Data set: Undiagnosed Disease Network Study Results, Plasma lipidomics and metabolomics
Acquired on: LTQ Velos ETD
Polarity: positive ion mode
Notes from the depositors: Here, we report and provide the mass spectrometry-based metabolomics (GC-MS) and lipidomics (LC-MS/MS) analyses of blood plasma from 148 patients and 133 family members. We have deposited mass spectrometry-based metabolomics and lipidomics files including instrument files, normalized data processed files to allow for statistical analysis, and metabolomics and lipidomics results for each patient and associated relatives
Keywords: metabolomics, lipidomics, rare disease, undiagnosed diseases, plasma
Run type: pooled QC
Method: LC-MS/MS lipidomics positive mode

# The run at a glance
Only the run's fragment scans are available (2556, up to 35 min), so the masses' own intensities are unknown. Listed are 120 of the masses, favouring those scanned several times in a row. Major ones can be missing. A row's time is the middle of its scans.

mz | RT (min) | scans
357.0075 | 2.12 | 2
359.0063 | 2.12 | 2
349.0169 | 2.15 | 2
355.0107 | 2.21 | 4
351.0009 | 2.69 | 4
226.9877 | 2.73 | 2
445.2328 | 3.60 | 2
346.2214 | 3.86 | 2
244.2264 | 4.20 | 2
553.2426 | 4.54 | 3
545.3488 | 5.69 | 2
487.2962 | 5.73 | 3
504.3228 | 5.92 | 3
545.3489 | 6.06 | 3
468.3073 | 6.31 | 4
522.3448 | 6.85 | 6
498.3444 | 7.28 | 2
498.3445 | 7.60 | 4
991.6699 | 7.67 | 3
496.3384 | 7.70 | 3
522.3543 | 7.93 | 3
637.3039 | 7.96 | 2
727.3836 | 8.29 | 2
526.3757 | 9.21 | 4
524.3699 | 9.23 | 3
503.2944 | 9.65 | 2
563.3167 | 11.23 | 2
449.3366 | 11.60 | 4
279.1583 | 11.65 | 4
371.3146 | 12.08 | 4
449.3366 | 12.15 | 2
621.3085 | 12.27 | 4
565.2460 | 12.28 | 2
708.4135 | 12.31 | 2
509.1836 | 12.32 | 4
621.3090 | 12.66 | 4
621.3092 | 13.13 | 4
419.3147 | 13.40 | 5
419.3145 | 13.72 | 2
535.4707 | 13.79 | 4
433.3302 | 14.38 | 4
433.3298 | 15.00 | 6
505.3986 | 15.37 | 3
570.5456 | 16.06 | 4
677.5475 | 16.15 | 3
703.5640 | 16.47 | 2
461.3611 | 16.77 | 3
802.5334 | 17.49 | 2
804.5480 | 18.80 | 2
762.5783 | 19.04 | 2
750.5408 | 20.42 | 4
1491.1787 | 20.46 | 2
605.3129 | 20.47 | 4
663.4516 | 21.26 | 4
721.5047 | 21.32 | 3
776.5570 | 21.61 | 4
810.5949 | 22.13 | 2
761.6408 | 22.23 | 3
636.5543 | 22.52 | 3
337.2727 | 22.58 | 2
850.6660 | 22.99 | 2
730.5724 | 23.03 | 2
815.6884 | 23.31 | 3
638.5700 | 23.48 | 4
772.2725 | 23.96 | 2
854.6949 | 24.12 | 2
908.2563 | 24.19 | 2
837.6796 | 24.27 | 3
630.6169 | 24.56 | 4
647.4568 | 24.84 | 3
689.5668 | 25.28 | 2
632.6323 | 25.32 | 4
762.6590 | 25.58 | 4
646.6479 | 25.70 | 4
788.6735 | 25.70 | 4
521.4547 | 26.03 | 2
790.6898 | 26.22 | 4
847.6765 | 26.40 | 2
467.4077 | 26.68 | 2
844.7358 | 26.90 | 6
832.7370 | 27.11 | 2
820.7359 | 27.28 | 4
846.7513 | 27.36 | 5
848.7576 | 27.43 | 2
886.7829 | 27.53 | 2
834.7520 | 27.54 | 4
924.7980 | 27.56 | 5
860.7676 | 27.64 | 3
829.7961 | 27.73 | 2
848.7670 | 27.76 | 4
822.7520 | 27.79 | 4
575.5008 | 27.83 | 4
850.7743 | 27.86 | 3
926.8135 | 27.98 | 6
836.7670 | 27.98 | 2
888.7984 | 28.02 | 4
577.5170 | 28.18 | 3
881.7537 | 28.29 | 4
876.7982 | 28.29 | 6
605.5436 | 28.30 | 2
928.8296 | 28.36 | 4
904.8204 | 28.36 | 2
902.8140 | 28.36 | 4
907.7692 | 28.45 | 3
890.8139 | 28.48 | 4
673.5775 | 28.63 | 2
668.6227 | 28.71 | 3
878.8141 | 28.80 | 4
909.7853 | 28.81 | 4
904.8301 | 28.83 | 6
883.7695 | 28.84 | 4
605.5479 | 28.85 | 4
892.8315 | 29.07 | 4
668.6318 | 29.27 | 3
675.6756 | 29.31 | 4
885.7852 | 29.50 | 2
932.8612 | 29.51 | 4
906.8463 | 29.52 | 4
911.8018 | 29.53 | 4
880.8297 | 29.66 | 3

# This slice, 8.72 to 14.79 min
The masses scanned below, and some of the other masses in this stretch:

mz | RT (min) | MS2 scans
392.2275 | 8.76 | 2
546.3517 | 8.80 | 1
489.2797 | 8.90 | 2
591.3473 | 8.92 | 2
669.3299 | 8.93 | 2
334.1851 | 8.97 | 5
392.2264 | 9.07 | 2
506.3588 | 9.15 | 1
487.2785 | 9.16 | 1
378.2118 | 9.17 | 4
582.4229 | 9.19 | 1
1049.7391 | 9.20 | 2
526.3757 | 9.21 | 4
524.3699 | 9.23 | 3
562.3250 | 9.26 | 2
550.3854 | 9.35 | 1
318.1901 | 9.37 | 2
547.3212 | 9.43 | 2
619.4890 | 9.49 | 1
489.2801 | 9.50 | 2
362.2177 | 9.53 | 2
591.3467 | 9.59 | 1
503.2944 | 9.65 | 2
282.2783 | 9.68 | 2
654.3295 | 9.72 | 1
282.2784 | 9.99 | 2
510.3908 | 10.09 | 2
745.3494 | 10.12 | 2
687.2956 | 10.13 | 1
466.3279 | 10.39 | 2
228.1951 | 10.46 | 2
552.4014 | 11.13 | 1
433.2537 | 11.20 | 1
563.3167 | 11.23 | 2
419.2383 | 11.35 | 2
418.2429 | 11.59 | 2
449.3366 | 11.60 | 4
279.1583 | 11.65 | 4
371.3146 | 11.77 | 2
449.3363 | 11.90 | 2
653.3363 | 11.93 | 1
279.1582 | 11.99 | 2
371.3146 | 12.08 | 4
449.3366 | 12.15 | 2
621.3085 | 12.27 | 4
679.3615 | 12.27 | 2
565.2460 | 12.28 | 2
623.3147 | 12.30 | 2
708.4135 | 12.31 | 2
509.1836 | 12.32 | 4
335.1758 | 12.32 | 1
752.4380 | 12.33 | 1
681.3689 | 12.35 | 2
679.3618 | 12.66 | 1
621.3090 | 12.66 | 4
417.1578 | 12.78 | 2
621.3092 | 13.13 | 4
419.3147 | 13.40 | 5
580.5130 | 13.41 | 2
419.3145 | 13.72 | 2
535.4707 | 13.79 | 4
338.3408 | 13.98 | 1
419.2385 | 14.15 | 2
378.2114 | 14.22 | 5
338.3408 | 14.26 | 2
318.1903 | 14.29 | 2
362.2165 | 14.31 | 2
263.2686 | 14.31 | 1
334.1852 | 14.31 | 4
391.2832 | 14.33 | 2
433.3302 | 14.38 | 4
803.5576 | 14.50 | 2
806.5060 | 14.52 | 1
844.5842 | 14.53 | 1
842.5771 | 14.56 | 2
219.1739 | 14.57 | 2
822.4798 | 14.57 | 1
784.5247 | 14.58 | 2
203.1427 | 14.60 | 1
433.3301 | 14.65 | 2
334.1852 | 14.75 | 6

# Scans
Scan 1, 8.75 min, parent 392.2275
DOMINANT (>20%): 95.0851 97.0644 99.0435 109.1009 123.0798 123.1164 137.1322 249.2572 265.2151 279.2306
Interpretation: Best ion formula, uncertain: C18H34NO8+. A better scan would help confirm this. (p = 0.78).
Assigned peaks: 95.0851 = C7H11+; 97.0644 = C6H9O+; 99.0435 = C5H7O2+; 109.1009 = C8H13+; 123.0798 = C8H11O+; 123.1164 = C9H15+; 137.1322 = C10H17+; 265.2151 = C17H29O2+

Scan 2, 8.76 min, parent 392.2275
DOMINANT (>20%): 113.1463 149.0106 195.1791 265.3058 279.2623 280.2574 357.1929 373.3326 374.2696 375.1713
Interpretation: Best ion formula, uncertain: C18H34NO8+. A better scan would help confirm this.

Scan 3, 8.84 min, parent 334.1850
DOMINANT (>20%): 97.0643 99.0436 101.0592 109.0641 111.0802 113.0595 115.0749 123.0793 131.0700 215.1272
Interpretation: Best ion formula, uncertain: C15H28NO7+. This spectrum alone may not be enough to confirm it. (p = 0.79).
Assigned peaks: 97.0643 = C6H9O+; 99.0436 = C5H7O2+; 101.0592 = C5H9O2+; 109.0641 = C7H9O+; 111.0802 = C7H11O+; 113.0595 = C6H9O2+; 115.0749 = C6H11O2+; 123.0793 = C8H11O+; 131.0700 = C6H11O3+; 215.1272 = C11H19O4+

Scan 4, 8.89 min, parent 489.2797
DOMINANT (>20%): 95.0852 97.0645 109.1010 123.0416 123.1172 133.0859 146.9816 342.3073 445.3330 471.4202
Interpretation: Best ion formula, uncertain: C26H42NaO7+. A better scan would help confirm this.

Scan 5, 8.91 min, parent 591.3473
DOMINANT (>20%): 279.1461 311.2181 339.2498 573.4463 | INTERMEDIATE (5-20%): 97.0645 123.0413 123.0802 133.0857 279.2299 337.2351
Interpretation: Small ions: 133.0857 C6H13O3+, 123.0802 C8H11O+, 97.0645 C6H9O+. No confident formula. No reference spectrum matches.

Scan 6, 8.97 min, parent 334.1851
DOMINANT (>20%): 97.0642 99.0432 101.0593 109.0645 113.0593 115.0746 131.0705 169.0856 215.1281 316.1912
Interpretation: Best ion formula, uncertain: C15H28NO7+. This spectrum alone may not be enough to confirm it. (p = 0.80).
Assigned peaks: 97.0642 = C6H9O+; 99.0432 = C5H7O2+; 101.0593 = C5H9O2+; 109.0645 = C7H9O+; 113.0593 = C6H9O2+; 115.0746 = C6H11O2+; 131.0705 = C6H11O3+; 169.0856 = C9H13O3+; 215.1281 = C11H19O4+

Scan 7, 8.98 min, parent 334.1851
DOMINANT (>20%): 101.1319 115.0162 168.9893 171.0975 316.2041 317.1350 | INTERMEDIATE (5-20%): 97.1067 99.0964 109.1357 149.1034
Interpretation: Small ions: 101.1319 C7H17+. No confident formula. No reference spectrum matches.

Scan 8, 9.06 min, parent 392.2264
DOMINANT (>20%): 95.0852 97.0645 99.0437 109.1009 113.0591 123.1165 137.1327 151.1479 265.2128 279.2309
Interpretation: Best ion formula, uncertain: C18H34NO8+. A better scan would help confirm this. (p = 0.77).
Assigned peaks: 95.0852 = C7H11+; 97.0645 = C6H9O+; 99.0437 = C5H7O2+; 109.1009 = C8H13+; 113.0591 = C6H9O2+; 123.1165 = C9H15+; 137.1327 = C10H17+; 151.1479 = C11H19+

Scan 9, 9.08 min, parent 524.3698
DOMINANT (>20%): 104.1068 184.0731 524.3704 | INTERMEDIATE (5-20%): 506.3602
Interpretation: lysophosphatidylcholine; LPC 18:0; C26H54NO7P; [M+H]+.
Assigned peaks: 104.1068 = C5H14NO+; 184.0731 = C5H15NO4P+; 506.3602 = C26H53NO6P+ (H2O lost); 524.3704 = C26H55NO7P+ precursor

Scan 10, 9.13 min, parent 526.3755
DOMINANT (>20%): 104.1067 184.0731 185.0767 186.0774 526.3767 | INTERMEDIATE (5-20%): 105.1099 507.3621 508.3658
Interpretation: Best ion formula, uncertain: C26H55NO7P+. The selected precursor is its M+2 isotope peak. (p = 0.72)

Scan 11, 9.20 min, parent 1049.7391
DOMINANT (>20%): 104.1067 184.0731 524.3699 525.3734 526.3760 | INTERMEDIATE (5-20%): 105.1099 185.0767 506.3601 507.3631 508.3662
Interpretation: Best ion formula, uncertain: C52H109N2O14P2+. The selected precursor is its M+2 isotope peak.

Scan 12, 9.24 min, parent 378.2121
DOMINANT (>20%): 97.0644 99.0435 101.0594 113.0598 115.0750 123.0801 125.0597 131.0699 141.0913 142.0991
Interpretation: Small ions: 141.0913 C8H13O2+, 131.0699 C6H11O3+, 125.0597 C7H9O2+, 123.0801 C8H11O+, 115.0750 C6H11O2+, 113.0598 C6H9O2+, 101.0594 C5H9O2+, 97.0644 C6H9O+. Ranked ion formulas (unconfirmed): C17H32NO8+ 0.46. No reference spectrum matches.

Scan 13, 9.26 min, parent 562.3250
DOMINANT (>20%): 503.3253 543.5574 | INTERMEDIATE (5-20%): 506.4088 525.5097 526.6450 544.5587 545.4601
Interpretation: Appears at about the same time as scan 9, and the two masses fit one molecule, C26H54NO7P, as [M+H]+ there and [M+K]+ here. A weak lead: LPC 18:0, C26H54NO7P, [M+K]+. A better scan would help confirm this. (p = 0.52).
Assigned peaks: 503.3253 = C25H53KO5P+ (CHNO2 lost)

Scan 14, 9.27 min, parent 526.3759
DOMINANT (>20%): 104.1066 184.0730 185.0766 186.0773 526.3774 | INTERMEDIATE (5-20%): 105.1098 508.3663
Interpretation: Composition C26H55NO7P+; not identified further. (p = 0.97) Likely class: Glycerophospholipids. The selected precursor is its M+2 isotope peak.

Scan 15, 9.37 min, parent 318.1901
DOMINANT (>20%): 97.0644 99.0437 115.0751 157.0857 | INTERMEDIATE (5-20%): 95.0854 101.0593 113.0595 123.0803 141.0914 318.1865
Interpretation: Likely formula C15H24O6 ([M+NH4]+, ion C15H28NO6+). (p = 0.87).
Assigned peaks: 95.0854 = C7H11+; 97.0644 = C6H9O+; 99.0437 = C5H7O2+; 101.0593 = C5H9O2+; 113.0595 = C6H9O2+; 115.0751 = C6H11O2+; 123.0803 = C8H11O+; 141.0914 = C8H13O2+; 157.0857 = C8H13O3+
Ranked candidates for C15H24O6 [M+NH4]+: 11% CC=COC1C(C2COC(C)(C)O2)OC2OC(C)(C)OC21; 89% none of these

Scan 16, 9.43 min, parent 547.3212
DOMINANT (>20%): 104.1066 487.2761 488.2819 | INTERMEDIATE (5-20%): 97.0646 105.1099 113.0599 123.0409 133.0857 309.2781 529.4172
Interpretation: Small ions: 133.0857 C6H13O3+, 113.0599 C6H9O2+, 104.1066 C5H14NO+, 97.0646 C6H9O+. Possible markers: 104.1066 (choline). No confident formula. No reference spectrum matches.

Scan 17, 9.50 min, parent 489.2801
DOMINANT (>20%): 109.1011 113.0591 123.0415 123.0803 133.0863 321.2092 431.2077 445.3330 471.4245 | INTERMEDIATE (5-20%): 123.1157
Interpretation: Small ions: 133.0863 C6H13O3+, 123.0803 C8H11O+, 109.1011 C8H13+. Possible markers: 133.0863 (polyethylene glycol unit). No confident formula. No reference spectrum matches.

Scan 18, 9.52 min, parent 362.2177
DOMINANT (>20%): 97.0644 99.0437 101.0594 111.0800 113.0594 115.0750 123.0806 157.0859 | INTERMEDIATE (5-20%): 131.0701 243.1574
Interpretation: Likely formula C17H28O7 ([M+NH4]+, ion C17H32NO7+). (p = 0.78).
Assigned peaks: 97.0644 = C6H9O+; 99.0437 = C5H7O2+; 101.0594 = C5H9O2+; 111.0800 = C7H11O+; 113.0594 = C6H9O2+; 115.0750 = C6H11O2+; 123.0806 = C8H11O+; 131.0701 = C6H11O3+; 157.0859 = C8H13O3+

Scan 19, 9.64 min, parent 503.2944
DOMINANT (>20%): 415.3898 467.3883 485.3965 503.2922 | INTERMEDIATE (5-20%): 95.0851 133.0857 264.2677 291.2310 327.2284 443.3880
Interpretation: Small ions: 133.0857 C6H13O3+, 95.0851 C7H11+. Possible markers: 133.0857 (polyethylene glycol unit). No confident formula. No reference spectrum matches.

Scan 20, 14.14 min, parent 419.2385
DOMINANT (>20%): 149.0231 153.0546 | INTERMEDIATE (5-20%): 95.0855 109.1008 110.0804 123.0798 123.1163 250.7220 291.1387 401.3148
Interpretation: Best ion formula, uncertain: C22H36NaO6+. A better scan would help confirm this. (p = 0.74).
Assigned peaks: 95.0855 = C7H11+; 109.1008 = C8H13+; 123.0798 = C8H11O+; 123.1163 = C9H15+; 149.0231 = C8H5O3+; 153.0546 = C8H9O3+

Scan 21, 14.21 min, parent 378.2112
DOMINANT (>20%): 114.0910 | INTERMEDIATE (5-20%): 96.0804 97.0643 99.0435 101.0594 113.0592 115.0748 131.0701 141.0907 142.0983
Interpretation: Best ion formula, uncertain: C17H32NO8+. (p = 0.64).
Assigned peaks: 96.0804 = C6H10N+; 97.0643 = C6H9O+; 99.0435 = C5H7O2+; 101.0594 = C5H9O2+; 113.0592 = C6H9O2+; 114.0910 = C6H12NO+; 115.0748 = C6H11O2+; 131.0701 = C6H11O3+; 141.0907 = C8H13O2+

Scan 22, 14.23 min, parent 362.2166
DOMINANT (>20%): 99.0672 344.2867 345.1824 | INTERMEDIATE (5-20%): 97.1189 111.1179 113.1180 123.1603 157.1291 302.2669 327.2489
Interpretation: Composition C17H32NO7+; not identified further. A better scan would help confirm this. Some main peaks are unassigned, so the spectrum may be mixed.

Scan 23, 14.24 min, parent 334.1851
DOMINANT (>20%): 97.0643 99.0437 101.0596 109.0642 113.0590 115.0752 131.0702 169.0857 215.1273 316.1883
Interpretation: Best ion formula, uncertain: C15H28NO7+. This spectrum alone may not be enough to confirm it. (p = 0.80).
Assigned peaks: 97.0643 = C6H9O+; 99.0437 = C5H7O2+; 101.0596 = C5H9O2+; 109.0642 = C7H9O+; 113.0590 = C6H9O2+; 115.0752 = C6H11O2+; 131.0702 = C6H11O3+; 169.0857 = C9H13O3+; 215.1273 = C11H19O4+

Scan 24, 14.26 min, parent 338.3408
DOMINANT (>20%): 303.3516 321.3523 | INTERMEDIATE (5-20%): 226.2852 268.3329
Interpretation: Composition C22H44NO+; not identified further. A better scan would help confirm this. Some main peaks are unassigned, so the spectrum may be mixed.

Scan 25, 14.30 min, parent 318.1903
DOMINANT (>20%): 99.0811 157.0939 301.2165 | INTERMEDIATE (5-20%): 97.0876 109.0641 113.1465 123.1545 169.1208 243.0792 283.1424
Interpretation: Composition C15H28NO6+; not identified further. A better scan would help confirm this. Some main peaks are unassigned, so the spectrum may be mixed.

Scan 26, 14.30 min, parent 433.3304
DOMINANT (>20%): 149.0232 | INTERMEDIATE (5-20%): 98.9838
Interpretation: Best ion formula, uncertain: C27H45O4+. (p = 0.87).
Assigned peaks: 149.0232 = C8H5O3+

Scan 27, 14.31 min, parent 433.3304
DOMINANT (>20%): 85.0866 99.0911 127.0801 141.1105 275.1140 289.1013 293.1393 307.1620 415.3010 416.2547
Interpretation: Best ion formula, uncertain: C27H45O4+. A better scan would help confirm this. Some main peaks are unassigned, so the spectrum may be mixed.

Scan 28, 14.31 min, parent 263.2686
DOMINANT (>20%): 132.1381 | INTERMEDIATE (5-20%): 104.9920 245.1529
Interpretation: Best ion formula, uncertain: C14H35N2O2+. (p = 0.74).
Assigned peaks: 132.1381 = C7H18NO+

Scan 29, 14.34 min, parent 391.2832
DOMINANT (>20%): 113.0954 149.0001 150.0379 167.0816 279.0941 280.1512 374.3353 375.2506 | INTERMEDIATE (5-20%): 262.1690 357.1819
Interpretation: Best ion formula, uncertain: C24H39O4+. A better scan would help confirm this. Some main peaks are unassigned, so the spectrum may be mixed.

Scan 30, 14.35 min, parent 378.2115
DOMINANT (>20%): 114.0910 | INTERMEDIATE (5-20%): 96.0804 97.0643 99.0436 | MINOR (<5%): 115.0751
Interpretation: Best ion formula, uncertain: C17H32NO8+. (p = 0.64).
Assigned peaks: 96.0804 = C6H10N+; 97.0643 = C6H9O+; 99.0436 = C5H7O2+; 114.0910 = C6H12NO+; 115.0751 = C6H11O2+

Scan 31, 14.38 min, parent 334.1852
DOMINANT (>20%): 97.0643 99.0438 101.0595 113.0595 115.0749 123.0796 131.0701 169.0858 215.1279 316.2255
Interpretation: Best ion formula, uncertain: C15H28NO7+. This spectrum alone may not be enough to confirm it. (p = 0.81).
Assigned peaks: 97.0643 = C6H9O+; 99.0438 = C5H7O2+; 101.0595 = C5H9O2+; 113.0595 = C6H9O2+; 115.0749 = C6H11O2+; 123.0796 = C8H11O+; 131.0701 = C6H11O3+; 169.0858 = C9H13O3+; 215.1279 = C11H19O4+

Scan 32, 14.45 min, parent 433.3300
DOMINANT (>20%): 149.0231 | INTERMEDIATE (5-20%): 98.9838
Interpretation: Best ion formula, uncertain: C27H45O4+. (p = 0.87).
Assigned peaks: 149.0231 = C8H5O3+

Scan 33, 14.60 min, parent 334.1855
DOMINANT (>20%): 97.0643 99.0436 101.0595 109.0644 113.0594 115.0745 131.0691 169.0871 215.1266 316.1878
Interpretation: Best ion formula, uncertain: C15H28NO7+. This spectrum alone may not be enough to confirm it. (p = 0.80).
Assigned peaks: 97.0643 = C6H9O+; 99.0436 = C5H7O2+; 101.0595 = C5H9O2+; 109.0644 = C7H9O+; 113.0594 = C6H9O2+; 115.0745 = C6H11O2+; 131.0691 = C6H11O3+; 215.1266 = C11H19O4+

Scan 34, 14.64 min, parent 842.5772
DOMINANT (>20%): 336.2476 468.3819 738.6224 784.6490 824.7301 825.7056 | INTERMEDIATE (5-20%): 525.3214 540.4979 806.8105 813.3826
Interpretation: Best ion formula, uncertain: C50H76N5O6+. Another ion of the same compound would help confirm this.

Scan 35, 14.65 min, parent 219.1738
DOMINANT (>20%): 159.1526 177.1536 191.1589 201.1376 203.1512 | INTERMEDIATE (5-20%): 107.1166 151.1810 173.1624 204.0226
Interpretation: Best ion formula, uncertain: C15H23O+. A better scan would help confirm this. Some main peaks are unassigned, so the spectrum may be mixed.

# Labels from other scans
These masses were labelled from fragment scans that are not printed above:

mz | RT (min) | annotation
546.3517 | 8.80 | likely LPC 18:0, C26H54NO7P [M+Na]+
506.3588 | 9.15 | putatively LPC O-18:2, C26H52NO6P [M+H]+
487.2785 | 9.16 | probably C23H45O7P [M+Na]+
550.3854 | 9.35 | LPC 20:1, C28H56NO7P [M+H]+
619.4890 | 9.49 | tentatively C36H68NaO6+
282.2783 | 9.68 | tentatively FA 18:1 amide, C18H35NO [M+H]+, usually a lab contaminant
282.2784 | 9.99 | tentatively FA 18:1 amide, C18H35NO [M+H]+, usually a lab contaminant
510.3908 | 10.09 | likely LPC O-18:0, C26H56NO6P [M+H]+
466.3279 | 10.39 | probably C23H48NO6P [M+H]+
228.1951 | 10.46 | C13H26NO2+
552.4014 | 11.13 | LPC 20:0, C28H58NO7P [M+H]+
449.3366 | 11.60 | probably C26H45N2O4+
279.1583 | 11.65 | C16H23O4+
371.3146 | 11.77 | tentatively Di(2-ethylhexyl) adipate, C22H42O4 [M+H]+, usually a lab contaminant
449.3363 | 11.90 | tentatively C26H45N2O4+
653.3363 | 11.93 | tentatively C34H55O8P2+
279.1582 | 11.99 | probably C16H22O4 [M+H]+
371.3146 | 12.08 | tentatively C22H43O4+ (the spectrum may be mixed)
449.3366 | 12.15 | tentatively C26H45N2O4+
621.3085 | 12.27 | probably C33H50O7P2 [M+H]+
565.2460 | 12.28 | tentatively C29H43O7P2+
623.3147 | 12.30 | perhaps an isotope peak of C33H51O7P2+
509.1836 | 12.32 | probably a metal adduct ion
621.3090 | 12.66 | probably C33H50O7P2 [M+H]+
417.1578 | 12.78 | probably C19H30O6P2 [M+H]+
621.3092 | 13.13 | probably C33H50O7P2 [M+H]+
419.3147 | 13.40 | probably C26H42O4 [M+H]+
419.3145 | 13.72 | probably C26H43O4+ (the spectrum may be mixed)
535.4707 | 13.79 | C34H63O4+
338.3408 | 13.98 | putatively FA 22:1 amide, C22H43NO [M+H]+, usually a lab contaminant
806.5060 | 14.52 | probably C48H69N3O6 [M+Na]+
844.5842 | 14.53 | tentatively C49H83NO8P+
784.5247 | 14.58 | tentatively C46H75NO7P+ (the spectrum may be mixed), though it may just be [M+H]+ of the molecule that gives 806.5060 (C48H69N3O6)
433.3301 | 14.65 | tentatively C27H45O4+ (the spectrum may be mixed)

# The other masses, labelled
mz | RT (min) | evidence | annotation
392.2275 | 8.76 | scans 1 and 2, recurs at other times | tentatively C18H34NO8+ (perhaps background, or a peak's tail)
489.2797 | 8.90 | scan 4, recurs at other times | tentatively C26H42NaO7+ (perhaps background, or a peak's tail)
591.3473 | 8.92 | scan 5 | unlabelled
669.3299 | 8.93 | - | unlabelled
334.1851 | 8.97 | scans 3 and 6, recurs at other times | tentatively C15H28NO7+ (perhaps background, or a peak's tail)
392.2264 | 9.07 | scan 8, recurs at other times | tentatively C18H34NO8+ (perhaps background, or a peak's tail)
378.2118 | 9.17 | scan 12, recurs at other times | unlabelled (perhaps background, or a peak's tail)
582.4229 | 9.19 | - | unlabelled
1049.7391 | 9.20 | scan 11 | perhaps an isotope peak of C52H109N2O14P2+
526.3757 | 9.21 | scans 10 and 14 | perhaps an isotope peak of C26H55NO7P+
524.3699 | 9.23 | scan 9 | LPC 18:0, C26H54NO7P [M+H]+
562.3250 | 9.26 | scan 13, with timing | probably [M+K]+ of the molecule that gives 524.3699 (LPC 18:0)
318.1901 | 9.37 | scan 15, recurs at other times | probably C15H24O6 [M+NH4]+ (perhaps background, or a peak's tail)
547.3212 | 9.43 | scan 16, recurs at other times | unlabelled (perhaps background, or a peak's tail)
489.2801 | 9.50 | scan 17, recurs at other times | unlabelled (perhaps background, or a peak's tail)
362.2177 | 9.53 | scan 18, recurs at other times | probably C17H28O7 [M+NH4]+ (perhaps background, or a peak's tail)
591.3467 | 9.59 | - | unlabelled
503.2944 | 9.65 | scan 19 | unlabelled
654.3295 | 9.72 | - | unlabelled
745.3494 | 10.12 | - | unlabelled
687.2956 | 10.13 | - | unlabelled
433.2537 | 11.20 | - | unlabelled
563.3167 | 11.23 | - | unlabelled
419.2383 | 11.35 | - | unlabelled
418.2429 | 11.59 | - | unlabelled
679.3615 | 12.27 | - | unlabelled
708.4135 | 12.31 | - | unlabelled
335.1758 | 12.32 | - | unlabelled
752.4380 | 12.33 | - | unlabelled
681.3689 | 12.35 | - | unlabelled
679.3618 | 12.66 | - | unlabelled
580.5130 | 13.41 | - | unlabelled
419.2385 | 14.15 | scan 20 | tentatively C22H36NaO6+
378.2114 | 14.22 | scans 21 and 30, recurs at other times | tentatively C17H32NO8+ (perhaps background, or a peak's tail)
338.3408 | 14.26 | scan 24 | probably C22H44NO+ (the spectrum may be mixed)
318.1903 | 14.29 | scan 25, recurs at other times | probably C15H28NO6+ (the spectrum may be mixed) (perhaps background, or a peak's tail)
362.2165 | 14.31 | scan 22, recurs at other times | probably C17H32NO7+ (the spectrum may be mixed) (perhaps background, or a peak's tail)
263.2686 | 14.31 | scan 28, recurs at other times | tentatively C14H35N2O2+ (perhaps background, or a peak's tail)
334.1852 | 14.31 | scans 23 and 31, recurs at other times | tentatively C15H28NO7+ (perhaps background, or a peak's tail)
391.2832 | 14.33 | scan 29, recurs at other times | tentatively C24H39O4+ (the spectrum may be mixed) (perhaps background, or a peak's tail)
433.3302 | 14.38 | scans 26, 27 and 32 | tentatively C27H45O4+
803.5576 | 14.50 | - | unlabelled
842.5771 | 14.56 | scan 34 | tentatively C50H76N5O6+
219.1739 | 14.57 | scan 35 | tentatively C15H23O+ (the spectrum may be mixed)
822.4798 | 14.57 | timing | probably [M+K]+ of the molecule that gives 806.5060 (C48H69N3O6)
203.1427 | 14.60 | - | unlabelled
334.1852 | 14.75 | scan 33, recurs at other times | tentatively C15H28NO7+ (perhaps background, or a peak's tail)

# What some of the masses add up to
- At 9.23 min, 2 masses probably come from one molecule, LPC 18:0 (C26H54NO7P): 524.3699 [M+H]+ and 562.3250 [M+K]+.
- At 14.52 min, 2 masses probably come from one molecule, C48H69N3O6: 806.5060 [M+Na]+ and 822.4798 [M+K]+.